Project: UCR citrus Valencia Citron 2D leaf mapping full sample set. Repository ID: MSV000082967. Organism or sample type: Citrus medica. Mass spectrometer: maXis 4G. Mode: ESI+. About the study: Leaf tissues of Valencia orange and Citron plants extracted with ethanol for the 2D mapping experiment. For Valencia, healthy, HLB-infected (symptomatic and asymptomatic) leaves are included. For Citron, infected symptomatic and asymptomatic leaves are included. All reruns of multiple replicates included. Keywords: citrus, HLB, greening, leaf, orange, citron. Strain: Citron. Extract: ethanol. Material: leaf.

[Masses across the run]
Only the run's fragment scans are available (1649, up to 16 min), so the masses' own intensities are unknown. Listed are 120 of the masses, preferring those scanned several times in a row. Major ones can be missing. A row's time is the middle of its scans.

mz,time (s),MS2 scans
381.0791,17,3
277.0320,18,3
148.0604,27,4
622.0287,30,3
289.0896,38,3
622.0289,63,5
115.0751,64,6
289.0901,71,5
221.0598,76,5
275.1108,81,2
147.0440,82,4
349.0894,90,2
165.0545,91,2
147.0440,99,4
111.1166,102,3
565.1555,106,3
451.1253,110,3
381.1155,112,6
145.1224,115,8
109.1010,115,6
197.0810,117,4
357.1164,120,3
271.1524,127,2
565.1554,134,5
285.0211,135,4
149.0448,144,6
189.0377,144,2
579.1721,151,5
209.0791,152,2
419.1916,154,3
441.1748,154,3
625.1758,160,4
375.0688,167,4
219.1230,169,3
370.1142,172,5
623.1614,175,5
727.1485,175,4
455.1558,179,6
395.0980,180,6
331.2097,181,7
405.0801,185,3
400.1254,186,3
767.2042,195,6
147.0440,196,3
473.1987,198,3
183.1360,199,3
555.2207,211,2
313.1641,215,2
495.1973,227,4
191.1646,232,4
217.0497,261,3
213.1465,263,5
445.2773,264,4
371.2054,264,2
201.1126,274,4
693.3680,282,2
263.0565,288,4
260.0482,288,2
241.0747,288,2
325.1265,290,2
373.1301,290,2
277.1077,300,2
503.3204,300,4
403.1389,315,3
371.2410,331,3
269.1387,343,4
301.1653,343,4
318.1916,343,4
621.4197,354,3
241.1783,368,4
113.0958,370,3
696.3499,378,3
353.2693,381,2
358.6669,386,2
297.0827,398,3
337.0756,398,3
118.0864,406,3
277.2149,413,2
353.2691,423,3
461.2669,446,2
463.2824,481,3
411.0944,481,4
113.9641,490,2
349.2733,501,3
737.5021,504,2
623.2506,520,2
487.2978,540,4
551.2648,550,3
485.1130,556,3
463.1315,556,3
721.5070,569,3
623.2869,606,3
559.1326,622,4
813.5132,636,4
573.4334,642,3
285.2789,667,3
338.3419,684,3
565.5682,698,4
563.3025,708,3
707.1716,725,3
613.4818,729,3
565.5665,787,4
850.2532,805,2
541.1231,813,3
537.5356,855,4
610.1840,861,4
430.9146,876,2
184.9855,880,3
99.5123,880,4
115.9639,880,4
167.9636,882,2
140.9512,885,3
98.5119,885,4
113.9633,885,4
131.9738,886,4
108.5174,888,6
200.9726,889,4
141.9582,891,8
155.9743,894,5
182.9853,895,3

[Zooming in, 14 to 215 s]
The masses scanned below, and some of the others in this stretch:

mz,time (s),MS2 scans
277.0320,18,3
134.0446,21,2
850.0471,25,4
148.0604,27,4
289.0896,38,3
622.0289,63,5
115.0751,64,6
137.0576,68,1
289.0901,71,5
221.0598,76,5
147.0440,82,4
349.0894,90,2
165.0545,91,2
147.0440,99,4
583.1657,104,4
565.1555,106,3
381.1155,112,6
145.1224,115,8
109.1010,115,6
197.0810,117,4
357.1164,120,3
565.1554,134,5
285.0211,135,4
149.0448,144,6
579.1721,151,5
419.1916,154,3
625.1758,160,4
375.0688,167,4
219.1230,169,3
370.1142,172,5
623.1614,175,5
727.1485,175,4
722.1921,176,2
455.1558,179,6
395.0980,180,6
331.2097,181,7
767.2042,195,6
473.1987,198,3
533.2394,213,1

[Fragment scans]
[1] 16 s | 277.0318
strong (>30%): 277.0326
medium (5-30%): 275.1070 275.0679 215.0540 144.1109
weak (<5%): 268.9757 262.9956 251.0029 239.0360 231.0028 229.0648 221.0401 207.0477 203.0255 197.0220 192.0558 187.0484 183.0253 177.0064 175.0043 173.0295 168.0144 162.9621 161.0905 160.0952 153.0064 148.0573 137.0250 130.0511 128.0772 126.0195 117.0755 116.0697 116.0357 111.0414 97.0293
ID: No formula scored well. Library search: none.

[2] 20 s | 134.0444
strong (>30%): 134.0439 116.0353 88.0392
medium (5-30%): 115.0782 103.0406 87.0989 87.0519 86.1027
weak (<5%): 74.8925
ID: Ion formula C4H8NO4+; adduct and structure open. A better scan would help confirm this.

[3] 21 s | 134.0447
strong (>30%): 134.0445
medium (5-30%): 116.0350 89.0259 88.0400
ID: Likely formula C4H7NO4 ([M+H]+, ion C4H8NO4+). (p = 0.97).
Fragment ions:
  134.0445: precursor
  116.0350: C4H6NO3+ (loss of H2O)
  88.0400: C3H6NO2+ (loss of CH2O2)
Chance of each structure for C4H7NO4 [M+H]+:
  Aspartic acid, NC(CC(=O)O)C(=O)O: 0.41
  3-amino-4-hydroxy-2-oxobutanoic acid, NC(CO)C(=O)C(=O)O: 0.07
  not listed: 0.52

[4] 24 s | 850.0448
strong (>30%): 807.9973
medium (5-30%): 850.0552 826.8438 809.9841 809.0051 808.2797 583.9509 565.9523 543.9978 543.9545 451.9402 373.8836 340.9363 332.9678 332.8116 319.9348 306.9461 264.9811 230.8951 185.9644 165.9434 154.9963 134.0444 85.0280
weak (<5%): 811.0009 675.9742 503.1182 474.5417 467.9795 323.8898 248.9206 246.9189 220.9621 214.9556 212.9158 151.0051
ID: Mass differences fit C3H6 to 807.9973. No formula scored well. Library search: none.

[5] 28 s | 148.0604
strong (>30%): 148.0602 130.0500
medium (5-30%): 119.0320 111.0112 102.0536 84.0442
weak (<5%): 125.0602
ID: [M+H]+ of C5H9NO4: glutamic acid, NC(CCC(=O)O)C(=O)O. (p = 0.90). Likely class: Carboxylic acids and derivatives.
Fragment ions:
  148.0602: precursor
  130.0500: C5H8NO3+ (loss of H2O)
  102.0536: C4H8NO2+ (loss of CH2O2)
  84.0442: C4H6NO+ (loss of CH2O2 + H2O)
Chance of each structure for C5H9NO4 [M+H]+:
  glutamic acid, NC(CCC(=O)O)C(=O)O: 0.90
  not listed: 0.10

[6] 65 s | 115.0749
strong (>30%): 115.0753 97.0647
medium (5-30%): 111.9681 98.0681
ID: Likely formula C6H10O2 ([M+H]+, ion C6H11O2+). (p = 0.93).
Fragment ions:
  115.0753: precursor
  97.0647: C6H9O+ (loss of H2O)
Chance of each structure for C6H10O2 [M+H]+:
  Gamma-Caprolactone, CCC1CCC(=O)O1: 0.30
  not listed: 0.70

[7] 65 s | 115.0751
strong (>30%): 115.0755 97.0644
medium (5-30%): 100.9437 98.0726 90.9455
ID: Likely formula C6H10O2 ([M+H]+, ion C6H11O2+). (p = 0.91).
Fragment ions:
  115.0755: precursor
  97.0644: C6H9O+ (loss of H2O)
Chance of each structure for C6H10O2 [M+H]+:
  Hexane-2,5-dione, CC(=O)CCC(C)=O: 0.18
  5-Hexanolide, CC1CCCC(=O)O1: 0.04
  Gamma-Caprolactone, CCC1CCC(=O)O1: 0.03
  not listed: 0.75

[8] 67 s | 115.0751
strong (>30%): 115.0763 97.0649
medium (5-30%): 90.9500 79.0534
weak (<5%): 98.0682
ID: Likely formula C6H10O2 ([M+H]+, ion C6H11O2+). (p = 0.92).
Fragment ions:
  115.0763: precursor
  97.0649: C6H9O+ (loss of H2O)
  79.0534: C6H7+ (loss of 2 H2O)
Chance of each structure for C6H10O2 [M+H]+:
  Hexane-2,5-dione, CC(=O)CCC(C)=O: 0.18
  5-Hexanolide, CC1CCCC(=O)O1: 0.04
  Gamma-Caprolactone, CCC1CCC(=O)O1: 0.03
  not listed: 0.75

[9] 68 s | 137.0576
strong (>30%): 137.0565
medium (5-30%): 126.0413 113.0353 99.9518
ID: Appears at about the same time as scan 6, and the two masses fit one molecule, C6H10O2, as [M+H]+ there and [M+Na]+ here. The ion is then C6H10NaO2+.

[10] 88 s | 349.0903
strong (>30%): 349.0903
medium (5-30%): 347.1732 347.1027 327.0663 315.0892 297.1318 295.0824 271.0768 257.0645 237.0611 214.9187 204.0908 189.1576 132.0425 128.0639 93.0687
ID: Best ion formula, uncertain: C15H18NaO8+. A better scan would help confirm this.

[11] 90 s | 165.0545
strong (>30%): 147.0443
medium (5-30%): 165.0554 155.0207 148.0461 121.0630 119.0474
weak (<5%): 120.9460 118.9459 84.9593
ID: Ion formula C9H9O3+; adduct and structure open. (p = 1.00). Likely class: Cinnamic acids and derivatives.
Fragment ions:
  165.0554: precursor
  147.0443: C9H7O2+ (loss of H2O)

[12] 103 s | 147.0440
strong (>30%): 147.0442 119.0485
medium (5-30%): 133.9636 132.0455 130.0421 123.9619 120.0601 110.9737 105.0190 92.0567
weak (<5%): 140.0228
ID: Ion formula C9H7O2+; adduct and structure open. (p = 0.99).
Fragment ions:
  147.0442: precursor
  119.0485: C8H7O+ (loss of CO)

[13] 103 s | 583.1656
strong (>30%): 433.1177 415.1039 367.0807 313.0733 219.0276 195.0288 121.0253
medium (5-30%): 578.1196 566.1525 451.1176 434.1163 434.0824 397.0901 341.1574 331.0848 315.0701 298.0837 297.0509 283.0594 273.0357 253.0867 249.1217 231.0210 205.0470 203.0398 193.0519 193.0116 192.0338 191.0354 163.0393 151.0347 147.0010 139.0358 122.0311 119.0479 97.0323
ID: Likely formula C26H30O15 ([M+H]+, ion C26H31O15+). (p = 0.94).
Fragment ions:
  433.1177: C14H25O15+
  341.1574: C17H25O7+
  331.0848: C10H19O12+
  315.0701: C13H15O9+
  313.0733: C10H17O11+
  283.0594: C16H11O5+
  253.0867: C16H13O3+
  219.0276: C11H7O5+
  195.0288: C9H7O5+
  193.0116: C9H5O5+
  163.0393: C9H7O3+
  119.0479: C8H7O+

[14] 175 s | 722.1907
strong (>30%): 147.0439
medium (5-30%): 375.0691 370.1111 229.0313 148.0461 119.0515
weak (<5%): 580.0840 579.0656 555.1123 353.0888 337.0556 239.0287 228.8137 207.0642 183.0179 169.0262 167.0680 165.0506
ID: Likely formula C16H16O9 ([2M+NH4]+, ion C32H36NO18+). Another ion of the same compound would help confirm this. (p = 0.86).
Fragment ions:
  375.0691: C18H15O9+
  370.1111: C16H20NO9+
  147.0439: C9H7O2+

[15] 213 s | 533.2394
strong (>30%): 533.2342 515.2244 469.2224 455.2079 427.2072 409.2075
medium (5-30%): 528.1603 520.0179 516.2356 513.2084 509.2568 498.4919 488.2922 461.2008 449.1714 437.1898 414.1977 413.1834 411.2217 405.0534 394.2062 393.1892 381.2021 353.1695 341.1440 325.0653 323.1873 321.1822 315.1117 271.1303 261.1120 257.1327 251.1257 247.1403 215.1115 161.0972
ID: Best ion formula, uncertain: C28H37O10+. A better scan would help confirm this.

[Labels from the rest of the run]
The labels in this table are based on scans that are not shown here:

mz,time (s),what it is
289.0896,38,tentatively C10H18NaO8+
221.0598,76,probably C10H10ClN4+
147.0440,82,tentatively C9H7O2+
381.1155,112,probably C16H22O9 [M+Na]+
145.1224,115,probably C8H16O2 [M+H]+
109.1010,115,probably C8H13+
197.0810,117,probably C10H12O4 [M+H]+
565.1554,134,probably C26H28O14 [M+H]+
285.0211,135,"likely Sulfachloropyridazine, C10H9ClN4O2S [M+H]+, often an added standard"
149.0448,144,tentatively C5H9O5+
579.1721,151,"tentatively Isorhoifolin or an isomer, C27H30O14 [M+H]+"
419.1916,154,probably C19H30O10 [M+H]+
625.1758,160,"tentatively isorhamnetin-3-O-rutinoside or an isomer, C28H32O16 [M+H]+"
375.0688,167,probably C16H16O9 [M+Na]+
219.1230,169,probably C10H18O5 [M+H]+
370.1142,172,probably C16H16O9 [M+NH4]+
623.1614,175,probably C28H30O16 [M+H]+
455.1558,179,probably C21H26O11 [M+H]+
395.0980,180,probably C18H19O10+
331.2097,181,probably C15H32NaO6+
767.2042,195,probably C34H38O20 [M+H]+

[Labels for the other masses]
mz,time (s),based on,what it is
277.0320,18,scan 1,not assigned
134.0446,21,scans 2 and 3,probably C4H7NO4 [M+H]+
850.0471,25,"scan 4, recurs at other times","not assigned (perhaps background, or a peak's tail)"
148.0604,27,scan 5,"glutamic acid, C5H9NO4 [M+H]+"
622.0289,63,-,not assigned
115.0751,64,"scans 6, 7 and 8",probably C6H10O2 [M+H]+
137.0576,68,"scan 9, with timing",probably [M+Na]+ of the molecule that gives 115.0751 (C6H10O2)
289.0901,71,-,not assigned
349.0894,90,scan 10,tentatively C15H18NaO8+
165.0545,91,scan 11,C9H9O3+
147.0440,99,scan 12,C9H7O2+
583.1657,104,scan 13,probably C26H30O15 [M+H]+
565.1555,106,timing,probably [M+H-H2O]+ of the molecule that gives 583.1657 (C26H30O15)
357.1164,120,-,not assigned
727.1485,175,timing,probably [2M+Na]+ of the molecule that gives 370.1142 (C16H16O9)
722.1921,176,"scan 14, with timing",probably [2M+NH4]+ of the molecule that gives 370.1142 (C16H16O9)
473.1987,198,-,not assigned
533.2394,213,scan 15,tentatively C28H37O10+

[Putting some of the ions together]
- At 64 s, 2 masses probably come from one molecule, C6H10O2: 115.0751 [M+H]+ and 137.0576 [M+Na]+.
- At 104 s, 2 masses probably come from one molecule, C26H30O15: 583.1657 [M+H]+ and 565.1555 [M+H-H2O]+.
- At 172 s, 3 masses probably come from one molecule, C16H16O9: 370.1142 [M+NH4]+, 727.1485 [2M+Na]+ and 722.1921 [2M+NH4]+.